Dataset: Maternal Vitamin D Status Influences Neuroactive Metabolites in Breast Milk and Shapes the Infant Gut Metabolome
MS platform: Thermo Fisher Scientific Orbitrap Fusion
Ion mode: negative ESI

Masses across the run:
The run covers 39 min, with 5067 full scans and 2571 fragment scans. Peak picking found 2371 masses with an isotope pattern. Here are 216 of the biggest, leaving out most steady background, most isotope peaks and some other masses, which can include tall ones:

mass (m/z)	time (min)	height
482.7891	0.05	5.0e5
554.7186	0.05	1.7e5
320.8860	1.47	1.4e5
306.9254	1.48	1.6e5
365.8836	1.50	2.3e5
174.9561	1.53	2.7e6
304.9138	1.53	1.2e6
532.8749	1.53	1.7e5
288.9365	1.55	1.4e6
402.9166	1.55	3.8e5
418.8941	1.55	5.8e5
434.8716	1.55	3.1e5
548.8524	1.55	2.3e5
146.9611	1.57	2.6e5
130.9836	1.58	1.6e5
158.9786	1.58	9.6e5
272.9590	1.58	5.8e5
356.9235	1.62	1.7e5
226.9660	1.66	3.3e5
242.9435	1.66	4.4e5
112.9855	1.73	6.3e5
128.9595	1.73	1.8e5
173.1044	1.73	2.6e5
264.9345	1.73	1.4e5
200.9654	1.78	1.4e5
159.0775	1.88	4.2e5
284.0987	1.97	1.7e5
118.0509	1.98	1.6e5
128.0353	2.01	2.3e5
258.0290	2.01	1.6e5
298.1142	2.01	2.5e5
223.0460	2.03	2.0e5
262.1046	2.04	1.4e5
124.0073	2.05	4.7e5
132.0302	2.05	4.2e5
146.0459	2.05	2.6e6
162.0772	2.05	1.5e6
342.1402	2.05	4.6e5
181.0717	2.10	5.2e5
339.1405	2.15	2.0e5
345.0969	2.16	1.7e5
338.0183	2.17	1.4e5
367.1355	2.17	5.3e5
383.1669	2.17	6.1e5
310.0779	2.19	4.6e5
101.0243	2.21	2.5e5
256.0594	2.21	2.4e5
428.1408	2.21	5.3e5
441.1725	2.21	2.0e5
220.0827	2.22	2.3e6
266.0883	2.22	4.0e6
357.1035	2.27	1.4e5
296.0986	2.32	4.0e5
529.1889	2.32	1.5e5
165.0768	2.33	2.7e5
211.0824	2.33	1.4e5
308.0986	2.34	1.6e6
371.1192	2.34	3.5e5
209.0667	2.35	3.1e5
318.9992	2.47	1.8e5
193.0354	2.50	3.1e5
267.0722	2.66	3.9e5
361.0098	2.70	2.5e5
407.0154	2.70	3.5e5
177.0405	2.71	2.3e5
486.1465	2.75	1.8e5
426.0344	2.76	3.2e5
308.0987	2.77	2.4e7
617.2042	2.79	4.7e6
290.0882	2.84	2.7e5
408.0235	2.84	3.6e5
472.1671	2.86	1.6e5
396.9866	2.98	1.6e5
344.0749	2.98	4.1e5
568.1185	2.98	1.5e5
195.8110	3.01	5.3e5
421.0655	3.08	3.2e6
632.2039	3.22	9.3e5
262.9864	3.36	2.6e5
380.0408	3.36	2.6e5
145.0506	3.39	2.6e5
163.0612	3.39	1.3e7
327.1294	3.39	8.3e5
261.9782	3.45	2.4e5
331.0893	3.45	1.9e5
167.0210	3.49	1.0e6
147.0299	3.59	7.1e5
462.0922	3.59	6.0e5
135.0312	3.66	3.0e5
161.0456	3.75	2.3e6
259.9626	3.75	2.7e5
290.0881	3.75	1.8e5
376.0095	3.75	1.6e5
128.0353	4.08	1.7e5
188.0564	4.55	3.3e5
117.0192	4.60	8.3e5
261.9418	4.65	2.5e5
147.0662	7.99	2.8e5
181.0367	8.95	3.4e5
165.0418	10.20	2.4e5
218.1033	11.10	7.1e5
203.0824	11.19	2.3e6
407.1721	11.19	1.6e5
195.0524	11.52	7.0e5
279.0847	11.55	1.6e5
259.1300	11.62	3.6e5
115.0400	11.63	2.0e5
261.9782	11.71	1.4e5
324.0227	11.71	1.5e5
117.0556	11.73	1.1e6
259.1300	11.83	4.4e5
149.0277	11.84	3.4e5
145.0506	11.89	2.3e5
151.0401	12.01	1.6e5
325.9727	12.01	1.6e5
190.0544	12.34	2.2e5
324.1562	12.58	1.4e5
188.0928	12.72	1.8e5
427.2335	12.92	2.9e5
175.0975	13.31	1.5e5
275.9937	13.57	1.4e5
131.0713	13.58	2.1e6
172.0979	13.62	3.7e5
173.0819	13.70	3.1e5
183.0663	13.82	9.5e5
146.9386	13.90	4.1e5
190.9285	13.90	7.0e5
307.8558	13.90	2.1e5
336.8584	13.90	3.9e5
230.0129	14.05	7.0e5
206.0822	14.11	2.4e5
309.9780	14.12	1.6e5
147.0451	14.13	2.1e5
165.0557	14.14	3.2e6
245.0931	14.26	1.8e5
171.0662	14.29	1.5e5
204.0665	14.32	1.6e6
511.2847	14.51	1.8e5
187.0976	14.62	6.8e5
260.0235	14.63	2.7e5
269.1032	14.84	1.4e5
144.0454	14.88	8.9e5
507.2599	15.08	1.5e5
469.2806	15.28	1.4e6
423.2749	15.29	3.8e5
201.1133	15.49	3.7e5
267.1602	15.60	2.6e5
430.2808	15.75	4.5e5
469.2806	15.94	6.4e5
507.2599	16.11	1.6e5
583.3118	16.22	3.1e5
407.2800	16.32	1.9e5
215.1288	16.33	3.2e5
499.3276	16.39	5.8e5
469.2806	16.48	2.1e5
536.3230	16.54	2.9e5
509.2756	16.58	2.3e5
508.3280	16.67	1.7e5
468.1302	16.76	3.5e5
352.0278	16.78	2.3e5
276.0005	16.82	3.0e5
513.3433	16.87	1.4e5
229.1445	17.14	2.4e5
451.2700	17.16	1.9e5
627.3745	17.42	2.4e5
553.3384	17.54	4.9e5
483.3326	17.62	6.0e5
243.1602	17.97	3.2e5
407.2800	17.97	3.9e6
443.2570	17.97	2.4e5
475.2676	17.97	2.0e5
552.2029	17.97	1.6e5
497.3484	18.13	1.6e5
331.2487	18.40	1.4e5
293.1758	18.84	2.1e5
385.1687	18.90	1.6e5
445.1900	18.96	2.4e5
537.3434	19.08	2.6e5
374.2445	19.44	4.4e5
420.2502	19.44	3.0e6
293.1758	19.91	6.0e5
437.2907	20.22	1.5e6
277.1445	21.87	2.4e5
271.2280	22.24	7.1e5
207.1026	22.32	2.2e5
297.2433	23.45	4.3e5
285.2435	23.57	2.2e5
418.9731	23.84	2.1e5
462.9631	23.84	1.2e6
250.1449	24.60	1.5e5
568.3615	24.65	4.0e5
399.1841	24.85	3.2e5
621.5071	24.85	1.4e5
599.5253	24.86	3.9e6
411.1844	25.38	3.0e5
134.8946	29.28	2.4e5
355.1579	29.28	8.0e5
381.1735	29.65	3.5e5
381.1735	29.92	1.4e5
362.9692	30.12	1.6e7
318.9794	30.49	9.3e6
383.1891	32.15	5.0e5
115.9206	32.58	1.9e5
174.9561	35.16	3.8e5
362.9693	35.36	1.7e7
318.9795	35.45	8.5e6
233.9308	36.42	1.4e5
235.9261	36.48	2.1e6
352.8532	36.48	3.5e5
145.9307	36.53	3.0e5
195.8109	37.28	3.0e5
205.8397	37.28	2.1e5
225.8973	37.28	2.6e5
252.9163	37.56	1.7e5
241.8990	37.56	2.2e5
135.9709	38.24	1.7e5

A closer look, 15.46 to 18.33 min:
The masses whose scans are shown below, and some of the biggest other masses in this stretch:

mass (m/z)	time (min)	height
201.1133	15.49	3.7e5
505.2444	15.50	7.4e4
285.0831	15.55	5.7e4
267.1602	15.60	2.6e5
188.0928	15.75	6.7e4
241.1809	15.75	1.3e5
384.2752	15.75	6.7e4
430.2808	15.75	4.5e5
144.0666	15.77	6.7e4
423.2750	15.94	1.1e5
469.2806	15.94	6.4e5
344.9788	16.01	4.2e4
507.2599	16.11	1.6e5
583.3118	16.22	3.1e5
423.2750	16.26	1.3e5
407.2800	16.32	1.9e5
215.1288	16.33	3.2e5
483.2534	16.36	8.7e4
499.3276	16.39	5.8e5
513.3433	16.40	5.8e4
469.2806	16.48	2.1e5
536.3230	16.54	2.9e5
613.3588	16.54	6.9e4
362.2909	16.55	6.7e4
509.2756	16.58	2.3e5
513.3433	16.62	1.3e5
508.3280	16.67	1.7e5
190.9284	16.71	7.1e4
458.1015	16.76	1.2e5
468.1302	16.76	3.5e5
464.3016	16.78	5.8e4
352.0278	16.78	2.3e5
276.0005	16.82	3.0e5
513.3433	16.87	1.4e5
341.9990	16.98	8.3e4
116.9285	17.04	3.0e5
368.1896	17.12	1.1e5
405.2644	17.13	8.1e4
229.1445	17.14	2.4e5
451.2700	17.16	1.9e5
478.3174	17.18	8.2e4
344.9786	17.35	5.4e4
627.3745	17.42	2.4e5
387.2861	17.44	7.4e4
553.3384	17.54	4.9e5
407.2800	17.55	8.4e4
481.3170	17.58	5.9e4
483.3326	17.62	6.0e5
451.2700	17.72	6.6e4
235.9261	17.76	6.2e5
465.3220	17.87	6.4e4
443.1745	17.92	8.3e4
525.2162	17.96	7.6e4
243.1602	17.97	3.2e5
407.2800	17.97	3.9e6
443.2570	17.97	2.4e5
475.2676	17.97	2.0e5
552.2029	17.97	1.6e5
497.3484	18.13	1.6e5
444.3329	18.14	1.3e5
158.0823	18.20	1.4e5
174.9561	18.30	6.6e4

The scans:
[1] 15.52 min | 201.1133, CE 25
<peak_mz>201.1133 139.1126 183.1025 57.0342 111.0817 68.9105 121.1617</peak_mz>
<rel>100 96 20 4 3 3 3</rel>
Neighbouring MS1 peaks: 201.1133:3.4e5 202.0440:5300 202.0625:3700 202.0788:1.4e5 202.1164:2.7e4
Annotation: C10H17O4-; most likely C10H18O4 as [M-H]-. No structure assigned.
Ranked candidates for C10H18O4 [M-H]-:
Sebacic acid, O=C(O)CCCCCCCCC(=O)O (16%)
something else (84%)

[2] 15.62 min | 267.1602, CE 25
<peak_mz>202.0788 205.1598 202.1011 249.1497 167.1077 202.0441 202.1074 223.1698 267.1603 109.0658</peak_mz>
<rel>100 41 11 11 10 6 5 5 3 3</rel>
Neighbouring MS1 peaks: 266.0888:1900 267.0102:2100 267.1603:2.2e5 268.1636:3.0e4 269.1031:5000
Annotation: C15H23O4-; most likely C15H24O4 as [M-H]-. No structure assigned. Much of the strong signal is not assigned to this ion.

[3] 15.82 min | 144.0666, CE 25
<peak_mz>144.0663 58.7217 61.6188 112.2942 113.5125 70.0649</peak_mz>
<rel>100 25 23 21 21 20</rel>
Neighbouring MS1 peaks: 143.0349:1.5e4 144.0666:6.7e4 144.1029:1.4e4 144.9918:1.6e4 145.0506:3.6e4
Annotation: The ion is C6H10NO3-. A better scan would help confirm this.

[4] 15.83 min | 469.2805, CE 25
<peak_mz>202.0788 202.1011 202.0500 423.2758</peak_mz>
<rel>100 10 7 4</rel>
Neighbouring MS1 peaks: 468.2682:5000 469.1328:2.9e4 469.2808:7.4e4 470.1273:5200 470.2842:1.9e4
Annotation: The ion is C25H41O8-.

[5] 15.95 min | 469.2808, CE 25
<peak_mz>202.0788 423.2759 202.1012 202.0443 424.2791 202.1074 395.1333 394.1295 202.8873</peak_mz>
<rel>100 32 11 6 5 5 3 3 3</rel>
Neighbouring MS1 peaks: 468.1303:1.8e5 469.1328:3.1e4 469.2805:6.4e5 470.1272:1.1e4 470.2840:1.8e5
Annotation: The ion is C25H41O8-.

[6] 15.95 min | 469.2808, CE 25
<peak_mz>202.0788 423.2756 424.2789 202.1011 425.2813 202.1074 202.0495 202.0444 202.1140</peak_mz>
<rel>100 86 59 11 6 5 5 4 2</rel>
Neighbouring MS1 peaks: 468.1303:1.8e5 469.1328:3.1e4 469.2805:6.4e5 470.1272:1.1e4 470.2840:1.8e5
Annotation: The ion is C25H41O8-.

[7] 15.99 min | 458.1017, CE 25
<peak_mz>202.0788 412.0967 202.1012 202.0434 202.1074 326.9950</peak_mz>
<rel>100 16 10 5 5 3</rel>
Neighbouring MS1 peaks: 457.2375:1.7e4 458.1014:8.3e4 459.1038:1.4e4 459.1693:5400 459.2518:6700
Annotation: Formula candidates: C21H20N3O7S- 0.51. Precursor loses CH2O2 to 412.0967.

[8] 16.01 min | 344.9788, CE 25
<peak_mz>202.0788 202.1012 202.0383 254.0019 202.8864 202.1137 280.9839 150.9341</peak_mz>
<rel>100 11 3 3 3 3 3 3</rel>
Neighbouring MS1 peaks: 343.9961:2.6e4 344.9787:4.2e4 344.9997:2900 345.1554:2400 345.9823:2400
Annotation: Formula candidates: C16H11BrClN2- 0.15.

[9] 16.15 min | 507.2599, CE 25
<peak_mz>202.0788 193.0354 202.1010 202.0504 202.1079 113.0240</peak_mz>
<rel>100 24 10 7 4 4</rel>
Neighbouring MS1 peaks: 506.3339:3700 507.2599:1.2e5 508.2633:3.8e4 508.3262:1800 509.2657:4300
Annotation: Unknown.

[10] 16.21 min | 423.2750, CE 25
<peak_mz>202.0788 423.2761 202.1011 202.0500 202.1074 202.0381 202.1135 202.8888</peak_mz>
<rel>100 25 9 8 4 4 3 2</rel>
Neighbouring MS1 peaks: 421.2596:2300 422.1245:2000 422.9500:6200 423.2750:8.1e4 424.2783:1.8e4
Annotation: Ion formula probably C24H39O6-. This ion alone may not settle the call.

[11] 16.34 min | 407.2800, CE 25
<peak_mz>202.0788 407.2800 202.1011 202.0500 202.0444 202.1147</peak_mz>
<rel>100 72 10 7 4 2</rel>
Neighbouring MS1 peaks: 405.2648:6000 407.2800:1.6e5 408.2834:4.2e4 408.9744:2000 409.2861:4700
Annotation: Ion formula probably C24H39O5-.

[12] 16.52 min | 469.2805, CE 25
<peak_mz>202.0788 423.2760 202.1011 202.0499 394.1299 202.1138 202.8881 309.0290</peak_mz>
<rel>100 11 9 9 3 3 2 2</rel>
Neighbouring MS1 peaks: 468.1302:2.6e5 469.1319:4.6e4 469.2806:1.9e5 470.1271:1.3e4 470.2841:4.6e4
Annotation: The ion is C25H41O8-.

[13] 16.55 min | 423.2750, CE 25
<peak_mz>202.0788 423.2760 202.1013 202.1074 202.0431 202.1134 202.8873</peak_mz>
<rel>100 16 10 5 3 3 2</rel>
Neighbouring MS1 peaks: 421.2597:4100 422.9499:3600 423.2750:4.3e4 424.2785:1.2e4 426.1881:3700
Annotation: C24H39O6-; most likely C24H40O6 as [M-H]-. No structure assigned. This ion alone may not settle the call.

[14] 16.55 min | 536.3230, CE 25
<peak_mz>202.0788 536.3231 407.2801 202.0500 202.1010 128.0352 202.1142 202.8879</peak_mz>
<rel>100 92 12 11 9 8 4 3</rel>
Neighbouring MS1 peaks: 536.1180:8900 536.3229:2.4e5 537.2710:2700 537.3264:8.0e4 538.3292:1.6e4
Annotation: Precursor loses C5H7NO3 to 407.2801.

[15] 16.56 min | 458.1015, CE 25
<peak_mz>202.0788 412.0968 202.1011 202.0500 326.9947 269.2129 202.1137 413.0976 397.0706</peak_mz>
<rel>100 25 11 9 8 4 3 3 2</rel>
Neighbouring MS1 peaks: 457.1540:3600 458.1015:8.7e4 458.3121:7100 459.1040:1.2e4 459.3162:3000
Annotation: Formula candidates: C21H20N3O7S- 0.14.

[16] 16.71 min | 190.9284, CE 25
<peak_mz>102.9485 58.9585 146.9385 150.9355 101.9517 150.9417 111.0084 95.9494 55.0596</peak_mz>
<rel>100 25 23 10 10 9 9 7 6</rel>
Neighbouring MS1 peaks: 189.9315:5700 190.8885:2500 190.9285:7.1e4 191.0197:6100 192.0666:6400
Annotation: Reads as inorganic or metal-containing ion.

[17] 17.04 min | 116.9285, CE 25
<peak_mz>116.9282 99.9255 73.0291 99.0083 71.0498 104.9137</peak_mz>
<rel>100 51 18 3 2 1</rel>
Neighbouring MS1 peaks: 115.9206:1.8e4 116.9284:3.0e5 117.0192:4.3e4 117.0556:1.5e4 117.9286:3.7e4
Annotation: No annotation.

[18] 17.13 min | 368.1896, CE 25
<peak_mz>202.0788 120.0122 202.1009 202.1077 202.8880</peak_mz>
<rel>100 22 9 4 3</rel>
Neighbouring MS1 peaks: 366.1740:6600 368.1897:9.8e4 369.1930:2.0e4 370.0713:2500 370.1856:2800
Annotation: Formula candidates: C19H30NO4S- 0.79. Top candidate: [M-H]- of C19H31NO4S.

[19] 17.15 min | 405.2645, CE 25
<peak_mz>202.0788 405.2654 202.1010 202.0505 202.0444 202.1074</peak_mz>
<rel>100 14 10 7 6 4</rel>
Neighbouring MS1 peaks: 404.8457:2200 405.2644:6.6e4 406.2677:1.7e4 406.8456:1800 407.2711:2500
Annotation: C24H37O5-; most likely C24H38O5 as [M-H]-. No structure assigned.
Ranked candidates for C24H38O5 [M-H]-:
7-Ketodeoxycholic acid, CC(CCC(=O)O)C1CCC2C3C(=O)CC4CC(O)CCC4(C)C3CC(O)C12C (18%)
something else (82%)

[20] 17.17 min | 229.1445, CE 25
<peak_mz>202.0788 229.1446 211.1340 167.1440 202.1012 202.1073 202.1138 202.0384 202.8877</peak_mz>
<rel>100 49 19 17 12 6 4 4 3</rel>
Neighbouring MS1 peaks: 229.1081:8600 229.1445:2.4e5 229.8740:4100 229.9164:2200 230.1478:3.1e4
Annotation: The ion is C12H21O4-. Much of the strong signal is not assigned to this ion.

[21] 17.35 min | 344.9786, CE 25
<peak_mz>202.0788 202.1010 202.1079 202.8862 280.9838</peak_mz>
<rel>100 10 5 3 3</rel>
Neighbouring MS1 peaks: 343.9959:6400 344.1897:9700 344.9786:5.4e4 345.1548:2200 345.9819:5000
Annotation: Formula candidates: C16H11BrClN2- 0.24.

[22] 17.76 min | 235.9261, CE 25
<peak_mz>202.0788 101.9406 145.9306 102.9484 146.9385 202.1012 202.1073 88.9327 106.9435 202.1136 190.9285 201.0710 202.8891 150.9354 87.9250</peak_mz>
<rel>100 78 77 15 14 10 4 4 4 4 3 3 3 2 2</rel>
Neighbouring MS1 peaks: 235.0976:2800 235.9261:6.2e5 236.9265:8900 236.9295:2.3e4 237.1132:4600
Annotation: Reads as inorganic or metal-containing ion.

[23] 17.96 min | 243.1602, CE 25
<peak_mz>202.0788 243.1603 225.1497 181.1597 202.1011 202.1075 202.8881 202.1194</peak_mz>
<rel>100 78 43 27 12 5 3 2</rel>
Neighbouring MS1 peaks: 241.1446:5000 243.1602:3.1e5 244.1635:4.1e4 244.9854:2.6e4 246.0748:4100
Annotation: Peaks explained: 225.1497 C13H21O3-, 181.1597 C12H21O-. The ion is C13H23O4-.

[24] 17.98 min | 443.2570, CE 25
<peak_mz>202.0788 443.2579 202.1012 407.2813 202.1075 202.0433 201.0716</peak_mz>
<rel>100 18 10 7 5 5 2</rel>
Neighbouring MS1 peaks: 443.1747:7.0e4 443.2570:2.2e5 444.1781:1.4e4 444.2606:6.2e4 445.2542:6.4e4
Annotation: Ion formula probably C24H40ClO5-. This ion alone may not settle the call.

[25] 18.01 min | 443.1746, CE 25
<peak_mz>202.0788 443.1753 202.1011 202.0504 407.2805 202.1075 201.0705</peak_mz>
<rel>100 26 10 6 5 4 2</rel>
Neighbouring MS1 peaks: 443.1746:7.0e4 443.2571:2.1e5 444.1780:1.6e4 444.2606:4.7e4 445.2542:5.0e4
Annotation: Formula candidates: C22H27N4O4S- 0.12. The spectrum may be mixed.

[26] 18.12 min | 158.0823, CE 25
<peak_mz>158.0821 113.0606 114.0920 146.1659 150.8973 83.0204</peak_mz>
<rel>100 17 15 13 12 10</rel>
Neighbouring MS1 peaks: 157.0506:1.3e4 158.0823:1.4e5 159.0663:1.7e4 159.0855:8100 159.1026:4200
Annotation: Assigned ions: 114.0920 C6H12NO-, 113.0606 C6H9O2-. C7H12NO3-; most likely C7H13NO3 as [M-H]-. No structure assigned.

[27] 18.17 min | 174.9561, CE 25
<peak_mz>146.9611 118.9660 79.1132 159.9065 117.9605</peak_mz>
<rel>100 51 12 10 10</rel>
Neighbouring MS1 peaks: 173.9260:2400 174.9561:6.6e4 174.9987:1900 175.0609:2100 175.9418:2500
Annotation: Reads as inorganic or metal-containing ion.

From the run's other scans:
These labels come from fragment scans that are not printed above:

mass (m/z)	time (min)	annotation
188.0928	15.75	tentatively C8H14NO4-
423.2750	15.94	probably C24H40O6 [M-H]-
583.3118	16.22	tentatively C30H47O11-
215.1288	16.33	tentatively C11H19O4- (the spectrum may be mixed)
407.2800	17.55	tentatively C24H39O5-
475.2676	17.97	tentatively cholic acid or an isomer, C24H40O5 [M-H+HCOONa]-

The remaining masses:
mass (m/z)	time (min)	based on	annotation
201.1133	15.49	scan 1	probably C10H18O4 [M-H]-
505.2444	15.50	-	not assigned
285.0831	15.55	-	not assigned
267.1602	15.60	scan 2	probably C15H24O4 [M-H]- (the spectrum may be mixed)
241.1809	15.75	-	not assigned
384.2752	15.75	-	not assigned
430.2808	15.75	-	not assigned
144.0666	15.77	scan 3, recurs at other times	probably C6H10NO3- (perhaps background, or a peak's tail)
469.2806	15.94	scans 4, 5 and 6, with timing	probably [M+HCOO]- of the molecule that gives 423.2750 (C24H40O6)
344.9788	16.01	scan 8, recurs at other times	not assigned (perhaps background, or a peak's tail)
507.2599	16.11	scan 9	not assigned
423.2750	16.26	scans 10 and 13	probably C24H40O6 [M-H]-
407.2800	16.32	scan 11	tentatively C24H39O5-
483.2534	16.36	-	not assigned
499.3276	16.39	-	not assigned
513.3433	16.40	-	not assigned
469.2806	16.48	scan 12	C25H41O8-
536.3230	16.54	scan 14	not assigned
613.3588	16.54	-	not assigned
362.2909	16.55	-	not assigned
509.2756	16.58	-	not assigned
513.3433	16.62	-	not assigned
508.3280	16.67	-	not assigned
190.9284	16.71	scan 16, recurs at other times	probably an inorganic or metal-containing ion (perhaps background, or a peak's tail)
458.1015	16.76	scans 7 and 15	not assigned
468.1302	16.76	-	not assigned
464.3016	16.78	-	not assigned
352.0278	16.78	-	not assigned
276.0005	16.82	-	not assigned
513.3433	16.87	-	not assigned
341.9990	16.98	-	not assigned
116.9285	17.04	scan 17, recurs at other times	not assigned (perhaps background, or a peak's tail)
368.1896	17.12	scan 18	not assigned
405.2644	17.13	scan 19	probably C24H38O5 [M-H]-
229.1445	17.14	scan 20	probably C12H21O4- (the spectrum may be mixed)
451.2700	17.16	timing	probably [M+HCOO]- of the molecule that gives 405.2644 (C24H38O5)
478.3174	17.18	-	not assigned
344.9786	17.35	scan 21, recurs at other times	not assigned (perhaps background, or a peak's tail)
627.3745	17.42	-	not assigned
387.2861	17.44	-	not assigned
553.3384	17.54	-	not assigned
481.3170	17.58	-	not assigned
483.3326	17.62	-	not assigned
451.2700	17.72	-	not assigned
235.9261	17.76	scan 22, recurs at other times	probably an inorganic or metal-containing ion (perhaps background, or a peak's tail)
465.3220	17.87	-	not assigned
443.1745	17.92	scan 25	not assigned
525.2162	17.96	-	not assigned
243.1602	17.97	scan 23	probably C13H23O4-
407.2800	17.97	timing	probably [M-H]- of the molecule that gives 475.2676 (tentatively cholic acid or an isomer)
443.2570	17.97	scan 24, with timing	probably [M+Cl]- of the molecule that gives 475.2676 (tentatively cholic acid or an isomer)
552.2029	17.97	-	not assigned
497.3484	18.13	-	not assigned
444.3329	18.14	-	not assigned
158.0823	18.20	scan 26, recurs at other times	probably C7H13NO3 [M-H]- (perhaps background, or a peak's tail)
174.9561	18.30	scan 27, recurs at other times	probably an inorganic or metal-containing ion (perhaps background, or a peak's tail)

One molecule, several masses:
- At 15.94 min, 2 masses probably come from one molecule, C24H40O6: 423.2750 [M-H]- and 469.2806 [M+HCOO]-.
- At 17.13 min, 2 masses probably come from one molecule, C24H38O5: 405.2644 [M-H]- and 451.2700 [M+HCOO]-.
- At 17.97 min, 3 masses probably come from one molecule, tentatively cholic acid or an isomer (C24H40O5): 475.2676 [M-H+HCOONa]-, 407.2800 [M-H]- and 443.2570 [M+Cl]-.